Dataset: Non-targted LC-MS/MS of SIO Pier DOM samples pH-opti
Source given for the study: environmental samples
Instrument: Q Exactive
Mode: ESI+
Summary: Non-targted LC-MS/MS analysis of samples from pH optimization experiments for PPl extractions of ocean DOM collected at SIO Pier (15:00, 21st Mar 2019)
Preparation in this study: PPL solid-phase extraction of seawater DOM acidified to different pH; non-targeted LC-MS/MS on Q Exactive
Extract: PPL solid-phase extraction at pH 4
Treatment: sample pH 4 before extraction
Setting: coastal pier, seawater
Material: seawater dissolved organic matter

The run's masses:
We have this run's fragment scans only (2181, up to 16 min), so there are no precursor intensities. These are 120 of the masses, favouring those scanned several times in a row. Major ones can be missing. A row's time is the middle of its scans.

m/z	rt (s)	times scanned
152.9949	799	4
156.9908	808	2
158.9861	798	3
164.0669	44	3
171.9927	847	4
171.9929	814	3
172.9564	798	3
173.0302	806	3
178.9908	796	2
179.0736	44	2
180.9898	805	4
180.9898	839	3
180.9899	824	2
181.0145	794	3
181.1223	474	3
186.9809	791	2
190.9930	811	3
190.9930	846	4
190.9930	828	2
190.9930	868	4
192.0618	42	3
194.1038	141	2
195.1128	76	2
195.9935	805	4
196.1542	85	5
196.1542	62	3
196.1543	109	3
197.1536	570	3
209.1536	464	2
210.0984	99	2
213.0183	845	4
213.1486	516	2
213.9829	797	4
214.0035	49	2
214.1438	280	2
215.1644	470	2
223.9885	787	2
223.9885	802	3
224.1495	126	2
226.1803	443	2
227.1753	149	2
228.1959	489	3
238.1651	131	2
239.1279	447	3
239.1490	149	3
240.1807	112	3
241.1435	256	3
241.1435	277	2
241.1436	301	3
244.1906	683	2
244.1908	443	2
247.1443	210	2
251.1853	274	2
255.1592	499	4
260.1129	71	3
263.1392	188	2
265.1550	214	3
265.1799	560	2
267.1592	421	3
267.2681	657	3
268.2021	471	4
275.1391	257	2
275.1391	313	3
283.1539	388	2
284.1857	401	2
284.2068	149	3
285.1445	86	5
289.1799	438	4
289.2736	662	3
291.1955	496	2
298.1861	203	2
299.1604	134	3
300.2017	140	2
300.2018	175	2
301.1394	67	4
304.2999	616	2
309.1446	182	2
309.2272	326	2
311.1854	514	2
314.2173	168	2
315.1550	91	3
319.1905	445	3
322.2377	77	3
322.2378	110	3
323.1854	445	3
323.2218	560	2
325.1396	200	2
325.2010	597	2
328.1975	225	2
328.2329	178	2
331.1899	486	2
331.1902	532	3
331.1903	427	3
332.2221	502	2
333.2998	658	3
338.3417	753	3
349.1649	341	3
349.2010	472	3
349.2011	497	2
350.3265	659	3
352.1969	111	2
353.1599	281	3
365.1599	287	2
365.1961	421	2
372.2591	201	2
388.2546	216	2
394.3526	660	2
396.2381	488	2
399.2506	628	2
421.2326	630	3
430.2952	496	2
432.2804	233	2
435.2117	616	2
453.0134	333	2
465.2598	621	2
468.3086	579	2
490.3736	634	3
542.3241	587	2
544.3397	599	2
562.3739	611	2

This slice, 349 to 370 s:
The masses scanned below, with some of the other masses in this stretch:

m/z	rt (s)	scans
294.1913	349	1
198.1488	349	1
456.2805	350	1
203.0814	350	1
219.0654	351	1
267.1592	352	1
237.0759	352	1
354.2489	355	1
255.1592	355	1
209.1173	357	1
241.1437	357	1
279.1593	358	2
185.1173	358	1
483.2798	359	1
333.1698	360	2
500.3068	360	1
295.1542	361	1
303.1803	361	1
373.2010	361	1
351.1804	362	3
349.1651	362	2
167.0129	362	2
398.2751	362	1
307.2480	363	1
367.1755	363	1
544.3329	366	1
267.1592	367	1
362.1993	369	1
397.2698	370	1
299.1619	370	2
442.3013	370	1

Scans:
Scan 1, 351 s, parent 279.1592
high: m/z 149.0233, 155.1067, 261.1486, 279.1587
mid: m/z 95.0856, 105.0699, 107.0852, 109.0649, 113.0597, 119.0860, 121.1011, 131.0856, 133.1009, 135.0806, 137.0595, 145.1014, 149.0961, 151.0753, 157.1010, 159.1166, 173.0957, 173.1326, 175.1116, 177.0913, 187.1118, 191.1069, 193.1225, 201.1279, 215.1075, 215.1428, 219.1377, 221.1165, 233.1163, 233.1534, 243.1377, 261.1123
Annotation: Composition C16H23O4+; not identified further. Estimated probability 1.00.
Peak assignments:
  95.0856 = C7H11+ (C9H12O4 lost)
  105.0699 = C8H9+ (C8H14O4 lost)
  107.0852 = C8H11+ (C8H12O4 lost)
  109.0649 = C7H9O+ (C9H14O3 lost)
  113.0597 = C6H9O2+ (C10H14O2 lost)
  119.0860 = C9H11+ (C7H12O4 lost)
  121.1011 = C9H13+ (C7H10O4 lost)
  131.0856 = C10H11+ (C6H12O4 lost)
  133.1009 = C10H13+ (C6H10O4 lost)
  135.0806 = C9H11O+ (C7H12O3 lost)
  137.0595 = C8H9O2+ (C8H14O2 lost)
  145.1014 = C11H13+ (C5H10O4 lost)
  149.0233 = C8H5O3+ (C8H18O lost)
  149.0961 = C10H13O+ (C6H10O3 lost)
  151.0753 = C9H11O2+ (C7H12O2 lost)
  155.1067 = C9H15O2+ (C7H8O2 lost)
  157.1010 = C12H13+ (C4H10O4 lost)
  159.1166 = C12H15+ (C4H8O4 lost)
  173.0957 = C12H13O+ (C4H10O3 lost)
  173.1326 = C13H17+ (C3H6O4 lost)
  175.1116 = C12H15O+ (C4H8O3 lost)
  177.0913 = C11H13O2+ (C5H10O2 lost)
  187.1118 = C13H15O+ (C3H8O3 lost)
  191.1069 = C12H15O2+ (C4H8O2 lost)
  193.1225 = C12H17O2+ (C4H6O2 lost)
  201.1279 = C14H17O+ (C2H6O3 lost)
  215.1428 = C15H19O+ (CH2O2 + H2O lost)
  219.1377 = C14H19O2+ (C2H4O2 lost)
  221.1165 = C13H17O3+ (C3H6O lost)
  233.1163 = C14H17O3+ (C2H6O lost)
  233.1534 = C15H21O2+ (CH2O2 lost)
  243.1377 = C16H19O2+ (2 H2O lost)
  261.1486 = C16H21O3+ (H2O lost)
  279.1587 = C16H23O4+ precursor

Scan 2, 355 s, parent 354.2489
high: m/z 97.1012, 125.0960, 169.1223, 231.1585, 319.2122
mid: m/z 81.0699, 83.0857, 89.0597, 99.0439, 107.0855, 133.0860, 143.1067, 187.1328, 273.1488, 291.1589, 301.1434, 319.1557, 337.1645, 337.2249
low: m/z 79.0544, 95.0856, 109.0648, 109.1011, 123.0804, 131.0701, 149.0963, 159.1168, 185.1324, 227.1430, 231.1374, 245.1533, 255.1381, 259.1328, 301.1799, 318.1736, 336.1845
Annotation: C16H36NO7+; most likely C16H32O7 as [M+NH4]+. No structure assigned. Estimated probability 0.97.
Peak assignments:
  79.0544 = C6H7+
  81.0699 = C6H9+
  83.0857 = C6H11+
  89.0597 = C4H9O2+
  97.1012 = C7H13+
  99.0439 = C5H7O2+
  107.0855 = C8H11+
  125.0960 = C8H13O+
  131.0701 = C6H11O3+
  133.0860 = C6H13O3+
  143.1067 = C8H15O2+
  159.1168 = C12H15+
  169.1223 = C10H17O2+
  187.1328 = C10H19O3+
  319.2122 = C16H31O6+ (H2O + NH3 lost)

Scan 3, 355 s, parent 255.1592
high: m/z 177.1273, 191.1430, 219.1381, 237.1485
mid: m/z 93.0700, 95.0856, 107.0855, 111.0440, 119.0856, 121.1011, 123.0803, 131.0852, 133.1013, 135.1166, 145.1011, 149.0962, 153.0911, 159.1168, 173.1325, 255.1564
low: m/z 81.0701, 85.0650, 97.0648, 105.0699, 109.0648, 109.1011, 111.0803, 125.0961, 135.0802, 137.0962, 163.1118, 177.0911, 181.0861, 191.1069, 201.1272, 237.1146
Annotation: C14H23O4+; most likely C14H22O4 as [M+H]+. No structure assigned. Estimated probability 0.95.
Peak assignments:
  81.0701 = C6H9+ (C8H14O4 lost)
  93.0700 = C7H9+ (C7H14O4 lost)
  95.0856 = C7H11+ (C7H12O4 lost)
  107.0855 = C8H11+ (C6H12O4 lost)
  109.0648 = C7H9O+ (C7H14O3 lost)
  109.1011 = C8H13+ (C6H10O4 lost)
  111.0440 = C6H7O2+ (C8H16O2 lost)
  119.0856 = C9H11+ (C5H12O4 lost)
  121.1011 = C9H13+ (C5H10O4 lost)
  123.0803 = C8H11O+ (C6H12O3 lost)
  131.0852 = C10H11+
  133.1013 = C10H13+ (C4H10O4 lost)
  135.1166 = C10H15+ (C4H8O4 lost)
  137.0962 = C9H13O+ (C5H10O3 lost)
  145.1011 = C11H13+
  149.0962 = C10H13O+ (C4H10O3 lost)
  153.0911 = C9H13O2+ (C5H10O2 lost)
  159.1168 = C12H15+
  163.1118 = C11H15O+ (C3H8O3 lost)
  173.1325 = C13H17+
  177.1273 = C12H17O+ (C2H6O3 lost)
  191.1069 = C12H15O2+
  191.1430 = C13H19O+ (CH2O2 + H2O lost)
  201.1272 = C14H17O+ (3 H2O lost)
  219.1381 = C14H19O2+ (2 H2O lost)
  237.1485 = C14H21O3+ (H2O lost)
  255.1564 = C14H23O4+ precursor

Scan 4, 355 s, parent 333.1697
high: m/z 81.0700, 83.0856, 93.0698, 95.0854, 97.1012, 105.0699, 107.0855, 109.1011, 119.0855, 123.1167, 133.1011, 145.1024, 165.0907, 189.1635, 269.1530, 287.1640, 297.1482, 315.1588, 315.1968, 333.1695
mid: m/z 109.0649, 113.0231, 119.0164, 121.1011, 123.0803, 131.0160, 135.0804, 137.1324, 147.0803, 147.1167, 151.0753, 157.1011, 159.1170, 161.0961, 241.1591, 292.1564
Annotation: Composition C19H25O5+; not identified further. Estimated probability 0.99.
Peak assignments:
  81.0700 = C6H9+
  83.0856 = C6H11+
  93.0698 = C7H9+
  95.0854 = C7H11+
  97.1012 = C7H13+
  105.0699 = C8H9+
  107.0855 = C8H11+
  109.0649 = C7H9O+
  109.1011 = C8H13+
  113.0231 = C5H5O3+
  119.0855 = C9H11+
  121.1011 = C9H13+
  123.0803 = C8H11O+
  123.1167 = C9H15+
  133.1011 = C10H13+
  135.0804 = C9H11O+ (C10H14O4 lost)
  137.1324 = C10H17+ (C9H8O5 lost)
  147.0803 = C10H11O+ (C9H14O4 lost)
  147.1167 = C11H15+ (C8H10O5 lost)
  151.0753 = C9H11O2+ (C10H14O3 lost)
  157.1011 = C12H13+ (C7H12O5 lost)
  159.1170 = C12H15+ (C7H10O5 lost)
  161.0961 = C11H13O+ (C8H12O4 lost)
  165.0907 = C10H13O2+ (C9H12O3 lost)
  189.1635 = C14H21+ (C5H4O5 lost)
  241.1591 = C17H21O+ (C2H4O4 lost)
  269.1530 = C18H21O2+ (CH2O2 + H2O lost)
  287.1640 = C18H23O3+ (CH2O2 lost)
  297.1482 = C19H21O3+ (2 H2O lost)
  315.1588 = C19H23O4+ (H2O lost)
  333.1695 = C19H25O5+ precursor

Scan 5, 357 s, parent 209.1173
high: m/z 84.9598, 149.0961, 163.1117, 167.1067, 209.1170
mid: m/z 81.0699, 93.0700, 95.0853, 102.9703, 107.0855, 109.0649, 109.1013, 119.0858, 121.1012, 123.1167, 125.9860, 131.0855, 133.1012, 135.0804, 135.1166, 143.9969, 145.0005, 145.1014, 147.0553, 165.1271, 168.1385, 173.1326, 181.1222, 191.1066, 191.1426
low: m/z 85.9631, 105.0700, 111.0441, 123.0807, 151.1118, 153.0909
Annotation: Composition C12H17O3+; not identified further. Estimated probability 1.00.
Peak assignments:
  81.0699 = C6H9+ (C6H8O3 lost)
  93.0700 = C7H9+ (C5H8O3 lost)
  95.0853 = C7H11+ (C5H6O3 lost)
  105.0700 = C8H9+ (C4H8O3 lost)
  107.0855 = C8H11+ (C4H6O3 lost)
  109.0649 = C7H9O+ (C5H8O2 lost)
  109.1013 = C8H13+ (C4H4O3 lost)
  111.0441 = C6H7O2+ (C6H10O lost)
  119.0858 = C9H11+ (C3H6O3 lost)
  121.1012 = C9H13+ (C3H4O3 lost)
  123.0807 = C8H11O+ (C4H6O2 lost)
  123.1167 = C9H15+ (C3H2O3 lost)
  131.0855 = C10H11+ (C2H6O3 lost)
  133.1012 = C10H13+ (C2H4O3 lost)
  135.0804 = C9H11O+ (C3H6O2 lost)
  135.1166 = C10H15+ (C2H2O3 lost)
  145.1014 = C11H13+ (CH2O2 + H2O lost)
  149.0961 = C10H13O+ (C2H4O2 lost)
  151.1118 = C10H15O+ (C2H2O2 lost)
  153.0909 = C9H13O2+ (C3H4O lost)
  163.1117 = C11H15O+ (CH2O2 lost)
  165.1271 = C11H17O+ (CO2 lost)
  167.1067 = C10H15O2+ (C2H2O lost)
  181.1222 = C11H17O2+ (CO lost)
  191.1066 = C12H15O2+ (H2O lost)
  209.1170 = C12H17O3+ precursor

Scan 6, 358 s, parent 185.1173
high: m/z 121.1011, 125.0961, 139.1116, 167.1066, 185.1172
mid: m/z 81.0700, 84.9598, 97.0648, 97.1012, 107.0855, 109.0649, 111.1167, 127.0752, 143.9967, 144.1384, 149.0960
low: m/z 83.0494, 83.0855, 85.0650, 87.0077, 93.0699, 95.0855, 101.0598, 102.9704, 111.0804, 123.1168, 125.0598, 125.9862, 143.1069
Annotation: Composition C10H17O3+; not identified further. Estimated probability 1.00.
Peak assignments:
  81.0700 = C6H9+ (C4H8O3 lost)
  93.0699 = C7H9+ (C3H8O3 lost)
  97.0648 = C6H9O+ (C4H8O2 lost)
  97.1012 = C7H13+ (C3H4O3 lost)
  107.0855 = C8H11+ (C2H6O3 lost)
  109.0649 = C7H9O+ (C3H8O2 lost)
  111.1167 = C8H15+ (C2H2O3 lost)
  121.1011 = C9H13+ (CH2O2 + H2O lost)
  125.0961 = C8H13O+ (C2H4O2 lost)
  127.0752 = C7H11O2+ (C3H6O lost)
  139.1116 = C9H15O+ (CH2O2 lost)
  149.0960 = C10H13O+ (2 H2O lost)
  167.1066 = C10H15O2+ (H2O lost)
  185.1172 = C10H17O3+ precursor

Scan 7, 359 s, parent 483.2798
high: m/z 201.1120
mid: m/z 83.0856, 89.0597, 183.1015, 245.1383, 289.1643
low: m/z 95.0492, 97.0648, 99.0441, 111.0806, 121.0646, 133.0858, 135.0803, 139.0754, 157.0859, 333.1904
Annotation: C22H43O11+; most likely C22H42O11 as [M+H]+. No structure assigned. Estimated probability 0.93.
Peak assignments:
  83.0856 = C6H11+
  89.0597 = C4H9O2+
  111.0806 = C7H11O+
  133.0858 = C6H13O3+
  183.1015 = C10H15O3+
  201.1120 = C10H17O4+
  245.1383 = C12H21O5+
  289.1643 = C14H25O6+ (C8H18O5 lost)

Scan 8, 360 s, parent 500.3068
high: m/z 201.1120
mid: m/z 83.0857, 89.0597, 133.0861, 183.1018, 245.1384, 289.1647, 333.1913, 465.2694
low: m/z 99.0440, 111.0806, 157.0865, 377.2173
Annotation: Appears at about the same time as scan 7, and together they fit one molecule, C22H42O11, as [M+H]+ there and [M+NH4]+ here. That would make the ion C22H46NO11+.
Peak assignments:
  83.0857 = C6H11+
  89.0597 = C4H9O2+
  133.0861 = C6H13O3+
  183.1018 = C10H15O3+
  201.1120 = C10H17O4+
  245.1384 = C12H21O5+
  465.2694 = C22H41O10+ (H2O + NH3 lost)

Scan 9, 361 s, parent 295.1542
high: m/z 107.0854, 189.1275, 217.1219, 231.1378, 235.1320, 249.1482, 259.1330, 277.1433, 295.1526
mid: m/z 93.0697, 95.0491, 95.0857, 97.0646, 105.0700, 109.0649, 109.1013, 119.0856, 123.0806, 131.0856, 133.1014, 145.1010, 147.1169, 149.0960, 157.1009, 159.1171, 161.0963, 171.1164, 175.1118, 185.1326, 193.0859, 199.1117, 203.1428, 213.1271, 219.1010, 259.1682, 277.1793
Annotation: C16H23O5+; most likely C16H22O5 as [M+H]+. No structure assigned. Estimated probability 0.84.
Peak assignments:
  93.0697 = C7H9+
  95.0491 = C6H7O+
  95.0857 = C7H11+
  97.0646 = C6H9O+ (C10H14O4 lost)
  105.0700 = C8H9+ (C8H14O5 lost)
  107.0854 = C8H11+ (C8H12O5 lost)
  109.0649 = C7H9O+ (C9H14O4 lost)
  109.1013 = C8H13+ (C8H10O5 lost)
  119.0856 = C9H11+ (C7H12O5 lost)
  123.0806 = C8H11O+ (C8H12O4 lost)
  131.0856 = C10H11+ (C6H12O5 lost)
  133.1014 = C10H13+ (C6H10O5 lost)
  145.1010 = C11H13+ (C5H10O5 lost)
  147.1169 = C11H15+ (C5H8O5 lost)
  149.0960 = C10H13O+ (C6H10O4 lost)
  157.1009 = C12H13+ (C4H10O5 lost)
  159.1171 = C12H15+ (C4H8O5 lost)
  161.0963 = C11H13O+ (C5H10O4 lost)
  171.1164 = C13H15+ (C3H8O5 lost)
  175.1118 = C12H15O+ (C4H8O4 lost)
  185.1326 = C14H17+ (C2H6O5 lost)
  189.1275 = C13H17O+ (C3H6O4 lost)
  193.0859 = C11H13O3+ (C5H10O2 lost)
  199.1117 = C14H15O+
  203.1428 = C14H19O+ (C2H4O4 lost)
  213.1271 = C15H17O+
  217.1219 = C14H17O2+ (C2H6O3 lost)
  219.1010 = C13H15O3+ (C3H8O2 lost)
  231.1378 = C15H19O2+ (CH2O2 + H2O lost)
  235.1320 = C14H19O3+ (C2H4O2 lost)
  249.1482 = C15H21O3+ (CH2O2 lost)
  259.1330 = C16H19O3+ (2 H2O lost)
  277.1433 = C16H21O4+ (H2O lost)
  295.1526 = C16H23O5+ precursor

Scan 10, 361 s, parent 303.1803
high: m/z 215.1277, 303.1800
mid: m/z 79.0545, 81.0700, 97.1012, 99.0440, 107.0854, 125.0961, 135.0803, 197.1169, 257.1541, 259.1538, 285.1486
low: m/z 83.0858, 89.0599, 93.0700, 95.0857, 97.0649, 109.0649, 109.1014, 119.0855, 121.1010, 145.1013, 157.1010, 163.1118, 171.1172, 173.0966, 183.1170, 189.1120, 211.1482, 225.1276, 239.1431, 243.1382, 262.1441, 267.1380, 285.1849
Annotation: C15H27O6+; most likely C15H26O6 as [M+H]+. No structure assigned. Estimated probability 0.88.
Structure candidates for C15H26O6 [M+H]+, most likely first:
  17% O=C1CCCCCCCC(=O)OCCOCCOCCO1 (in silico)
  83% none of these
Peak assignments:
  79.0545 = C6H7+
  81.0700 = C6H9+
  83.0858 = C6H11+
  93.0700 = C7H9+
  97.1012 = C7H13+
  99.0440 = C5H7O2+
  107.0854 = C8H11+ (C7H16O6 lost)
  109.1014 = C8H13+ (C7H14O6 lost)
  125.0961 = C8H13O+ (C7H14O5 lost)
  135.0803 = C9H11O+
  197.1169 = C11H17O3+ (C4H10O3 lost)
  215.1277 = C11H19O4+ (C4H8O2 lost)
  259.1538 = C13H23O5+ (C2H4O lost)
  303.1800 = C15H27O6+ precursor

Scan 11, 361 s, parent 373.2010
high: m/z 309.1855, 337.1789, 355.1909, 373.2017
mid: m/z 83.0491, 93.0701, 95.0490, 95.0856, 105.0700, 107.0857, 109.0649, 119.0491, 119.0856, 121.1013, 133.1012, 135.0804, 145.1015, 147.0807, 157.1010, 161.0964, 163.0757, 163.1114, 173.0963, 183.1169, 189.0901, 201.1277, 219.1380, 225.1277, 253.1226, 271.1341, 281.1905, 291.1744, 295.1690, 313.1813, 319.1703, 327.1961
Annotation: Composition C22H29O5+; not identified further. Estimated probability 1.00.
Peak assignments:
  83.0491 = C5H7O+
  93.0701 = C7H9+
  95.0490 = C6H7O+
  95.0856 = C7H11+
  105.0700 = C8H9+
  107.0857 = C8H11+
  109.0649 = C7H9O+
  119.0491 = C8H7O+
  119.0856 = C9H11+
  121.1013 = C9H13+
  133.1012 = C10H13+
  135.0804 = C9H11O+
  145.1015 = C11H13+
  147.0807 = C10H11O+
  157.1010 = C12H13+
  161.0964 = C11H13O+
  163.0757 = C10H11O2+
  163.1114 = C11H15O+
  173.0963 = C12H13O+
  183.1169 = C14H15+ (C8H14O5 lost)
  189.0901 = C12H13O2+ (C10H16O3 lost)
  201.1277 = C14H17O+ (C8H12O4 lost)
  219.1380 = C14H19O2+ (C8H10O3 lost)
  225.1277 = C16H17O+ (C6H12O4 lost)
  253.1226 = C17H17O2+ (C5H12O3 lost)
  281.1905 = C20H25O+ (C2H4O4 lost)
  291.1744 = C21H23O+
  295.1690 = C20H23O2+ (C2H6O3 lost)
  309.1855 = C21H25O2+ (CH2O2 + H2O lost)
  327.1961 = C21H27O3+ (CH2O2 lost)
  337.1789 = C22H25O3+ (2 H2O lost)
  355.1909 = C22H27O4+ (H2O lost)
  373.2017 = C22H29O5+ precursor

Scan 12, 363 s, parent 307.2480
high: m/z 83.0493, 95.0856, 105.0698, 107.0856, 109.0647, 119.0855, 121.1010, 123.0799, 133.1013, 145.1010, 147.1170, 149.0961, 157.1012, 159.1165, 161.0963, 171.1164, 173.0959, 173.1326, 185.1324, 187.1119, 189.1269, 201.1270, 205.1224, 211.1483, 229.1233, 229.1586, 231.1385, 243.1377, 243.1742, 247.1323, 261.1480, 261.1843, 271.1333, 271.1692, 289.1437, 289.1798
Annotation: Tentative composition C16H35O5+. This spectrum alone may not be enough to confirm it. Some main peaks are unassigned, so the spectrum may be mixed.

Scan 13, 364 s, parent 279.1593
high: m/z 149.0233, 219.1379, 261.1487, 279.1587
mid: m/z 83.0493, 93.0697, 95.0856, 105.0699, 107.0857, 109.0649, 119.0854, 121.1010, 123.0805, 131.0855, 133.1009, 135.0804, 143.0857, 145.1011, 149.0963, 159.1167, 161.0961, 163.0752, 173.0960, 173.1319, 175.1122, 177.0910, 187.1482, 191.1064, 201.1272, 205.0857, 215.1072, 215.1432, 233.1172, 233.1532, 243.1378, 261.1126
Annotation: C16H23O4+; most likely C16H22O4 as [M+H]+. No structure assigned. Estimated probability 0.85.
Structure candidates for C16H22O4 [M+H]+, most likely first:
  16% Dibutyl phthalate, CCCCOC(=O)c1ccccc1C(=O)OCCCC
  84% none of these
Peak assignments:
  83.0493 = C5H7O+ (C11H16O3 lost)
  93.0697 = C7H9+ (C9H14O4 lost)
  95.0856 = C7H11+ (C9H12O4 lost)
  105.0699 = C8H9+ (C8H14O4 lost)
  107.0857 = C8H11+ (C8H12O4 lost)
  109.0649 = C7H9O+ (C9H14O3 lost)
  119.0854 = C9H11+ (C7H12O4 lost)
  121.1010 = C9H13+ (C7H10O4 lost)
  123.0805 = C8H11O+ (C8H12O3 lost)
  131.0855 = C10H11+ (C6H12O4 lost)
  133.1009 = C10H13+ (C6H10O4 lost)
  135.0804 = C9H11O+ (C7H12O3 lost)
  143.0857 = C11H11+ (C5H12O4 lost)
  145.1011 = C11H13+ (C5H10O4 lost)
  149.0233 = C8H5O3+ (C8H18O lost)
  149.0963 = C10H13O+ (C6H10O3 lost)
  159.1167 = C12H15+ (C4H8O4 lost)
  161.0961 = C11H13O+ (C5H10O3 lost)
  163.0752 = C10H11O2+ (C6H12O2 lost)
  173.0960 = C12H13O+ (C4H10O3 lost)
  173.1319 = C13H17+ (C3H6O4 lost)
  175.1122 = C12H15O+ (C4H8O3 lost)
  177.0910 = C11H13O2+ (C5H10O2 lost)
  187.1482 = C14H19+ (C2H4O4 lost)
  191.1064 = C12H15O2+ (C4H8O2 lost)
  201.1272 = C14H17O+ (C2H6O3 lost)
  205.0857 = C12H13O3+ (C4H10O lost)
  215.1072 = C14H15O2+
  215.1432 = C15H19O+ (CH2O2 + H2O lost)
  219.1379 = C14H19O2+ (C2H4O2 lost)
  233.1172 = C14H17O3+ (C2H6O lost)
  233.1532 = C15H21O2+ (CH2O2 lost)
  243.1378 = C16H19O2+ (2 H2O lost)
  261.1487 = C16H21O3+ (H2O lost)
  279.1587 = C16H23O4+ precursor

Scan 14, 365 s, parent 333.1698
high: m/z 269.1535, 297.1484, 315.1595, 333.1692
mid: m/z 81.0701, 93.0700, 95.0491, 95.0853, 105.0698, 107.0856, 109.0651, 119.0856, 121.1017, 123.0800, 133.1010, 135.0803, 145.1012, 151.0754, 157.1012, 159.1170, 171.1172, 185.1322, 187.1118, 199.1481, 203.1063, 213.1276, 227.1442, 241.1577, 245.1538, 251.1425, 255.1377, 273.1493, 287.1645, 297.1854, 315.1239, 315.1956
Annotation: Composition C19H25O5+; not identified further. Estimated probability 1.00.
Peak assignments:
  81.0701 = C6H9+
  93.0700 = C7H9+
  95.0491 = C6H7O+
  95.0853 = C7H11+
  105.0698 = C8H9+
  107.0856 = C8H11+
  109.0651 = C7H9O+
  119.0856 = C9H11+
  121.1017 = C9H13+
  123.0800 = C8H11O+
  133.1010 = C10H13+
  135.0803 = C9H11O+ (C10H14O4 lost)
  145.1012 = C11H13+ (C8H12O5 lost)
  151.0754 = C9H11O2+ (C10H14O3 lost)
  157.1012 = C12H13+ (C7H12O5 lost)
  159.1170 = C12H15+ (C7H10O5 lost)
  171.1172 = C13H15+ (C6H10O5 lost)
  185.1322 = C14H17+ (C5H8O5 lost)
  187.1118 = C13H15O+ (C6H10O4 lost)
  199.1481 = C15H19+ (C4H6O5 lost)
  203.1063 = C13H15O2+ (C6H10O3 lost)
  213.1276 = C15H17O+ (C4H8O4 lost)
  241.1577 = C17H21O+ (C2H4O4 lost)
  245.1538 = C16H21O2+ (C3H4O3 lost)
  251.1425 = C18H19O+
  255.1377 = C17H19O2+ (C2H6O3 lost)
  269.1535 = C18H21O2+ (CH2O2 + H2O lost)
  273.1493 = C17H21O3+ (C2H4O2 lost)
  287.1645 = C18H23O3+ (CH2O2 lost)
  297.1484 = C19H21O3+ (2 H2O lost)
  315.1595 = C19H23O4+ (H2O lost)
  333.1692 = C19H25O5+ precursor

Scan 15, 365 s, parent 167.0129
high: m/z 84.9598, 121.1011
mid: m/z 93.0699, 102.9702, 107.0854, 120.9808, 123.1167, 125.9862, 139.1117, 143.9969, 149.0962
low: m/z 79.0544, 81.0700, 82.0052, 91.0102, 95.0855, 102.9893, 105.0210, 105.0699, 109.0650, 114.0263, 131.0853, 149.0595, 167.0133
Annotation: Reads as inorganic or metal-containing ion. A better scan would help confirm this. Estimated probability 0.78.

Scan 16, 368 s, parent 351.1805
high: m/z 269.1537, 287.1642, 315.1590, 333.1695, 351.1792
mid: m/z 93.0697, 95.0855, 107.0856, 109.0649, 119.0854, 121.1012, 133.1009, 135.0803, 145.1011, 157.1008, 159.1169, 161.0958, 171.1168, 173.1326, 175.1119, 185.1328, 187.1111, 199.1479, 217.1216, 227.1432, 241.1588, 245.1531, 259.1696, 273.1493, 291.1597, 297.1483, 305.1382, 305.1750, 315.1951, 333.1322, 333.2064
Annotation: C19H27O6+; most likely C19H26O6 as [M+H]+. No structure assigned. Estimated probability 0.92.
Peak assignments:
  93.0697 = C7H9+
  95.0855 = C7H11+
  107.0856 = C8H11+
  109.0649 = C7H9O+
  119.0854 = C9H11+
  121.1012 = C9H13+
  133.1009 = C10H13+
  135.0803 = C9H11O+
  145.1011 = C11H13+
  157.1008 = C12H13+ (C7H14O6 lost)
  159.1169 = C12H15+ (C7H12O6 lost)
  161.0958 = C11H13O+ (C8H14O5 lost)
  171.1168 = C13H15+ (C6H12O6 lost)
  173.1326 = C13H17+ (C6H10O6 lost)
  175.1119 = C12H15O+ (C7H12O5 lost)
  185.1328 = C14H17+ (C5H10O6 lost)
  187.1111 = C13H15O+ (C6H12O5 lost)
  199.1479 = C15H19+ (C4H8O6 lost)
  217.1216 = C14H17O2+ (C5H10O4 lost)
  227.1432 = C16H19O+ (C3H8O5 lost)
  241.1588 = C17H21O+ (C2H6O5 lost)
  245.1531 = C16H21O2+ (C3H6O4 lost)
  259.1696 = C17H23O2+ (C2H4O4 lost)
  269.1537 = C18H21O2+
  273.1493 = C17H21O3+ (C2H6O3 lost)
  287.1642 = C18H23O3+ (CH2O2 + H2O lost)
  291.1597 = C17H23O4+ (C2H4O2 lost)
  297.1483 = C19H21O3+ (3 H2O lost)
  305.1382 = C17H21O5+ (C2H6O lost)
  305.1750 = C18H25O4+ (CH2O2 lost)
  315.1590 = C19H23O4+ (2 H2O lost)
  333.1695 = C19H25O5+ (H2O lost)
  351.1792 = C19H27O6+ precursor

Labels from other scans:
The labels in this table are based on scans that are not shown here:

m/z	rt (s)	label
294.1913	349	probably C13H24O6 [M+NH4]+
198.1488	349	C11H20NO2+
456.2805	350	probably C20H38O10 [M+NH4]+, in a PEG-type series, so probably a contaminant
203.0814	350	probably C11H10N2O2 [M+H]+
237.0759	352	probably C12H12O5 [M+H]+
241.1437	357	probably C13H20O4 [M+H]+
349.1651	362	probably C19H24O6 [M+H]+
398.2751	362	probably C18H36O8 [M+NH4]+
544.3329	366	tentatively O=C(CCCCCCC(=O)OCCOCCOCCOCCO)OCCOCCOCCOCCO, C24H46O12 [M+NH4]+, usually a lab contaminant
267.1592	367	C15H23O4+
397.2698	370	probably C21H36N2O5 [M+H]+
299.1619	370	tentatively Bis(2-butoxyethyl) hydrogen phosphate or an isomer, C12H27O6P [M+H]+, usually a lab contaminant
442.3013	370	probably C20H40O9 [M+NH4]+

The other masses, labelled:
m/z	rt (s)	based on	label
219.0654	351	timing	probably [M+H-H2O]+ of the molecule that gives 237.0759 (C12H12O5)
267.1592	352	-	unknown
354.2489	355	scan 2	probably C16H32O7 [M+NH4]+
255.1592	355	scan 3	probably C14H22O4 [M+H]+
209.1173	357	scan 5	C12H17O3+
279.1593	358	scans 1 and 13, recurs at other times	probably C16H22O4 [M+H]+ (perhaps background, or a peak's tail)
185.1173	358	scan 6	C10H17O3+
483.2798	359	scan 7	probably C22H42O11 [M+H]+
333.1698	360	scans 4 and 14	C19H25O5+
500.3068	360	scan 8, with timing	probably [M+NH4]+ of the molecule that gives 483.2798 (C22H42O11)
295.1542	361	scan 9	probably C16H22O5 [M+H]+
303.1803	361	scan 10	probably C15H26O6 [M+H]+
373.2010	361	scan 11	C22H29O5+
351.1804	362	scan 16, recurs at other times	probably C19H26O6 [M+H]+ (perhaps background, or a peak's tail)
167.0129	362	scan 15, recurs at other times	probably an inorganic or metal-containing ion (perhaps background, or a peak's tail)
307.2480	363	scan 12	tentatively C16H35O5+ (the spectrum may be mixed)
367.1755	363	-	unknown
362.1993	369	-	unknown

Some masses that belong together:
- At 352 s, 2 masses probably come from one molecule, C12H12O5: 237.0759 [M+H]+ and 219.0654 [M+H-H2O]+.
- At 359 s, 2 masses probably come from one molecule, C22H42O11: 483.2798 [M+H]+ and 500.3068 [M+NH4]+.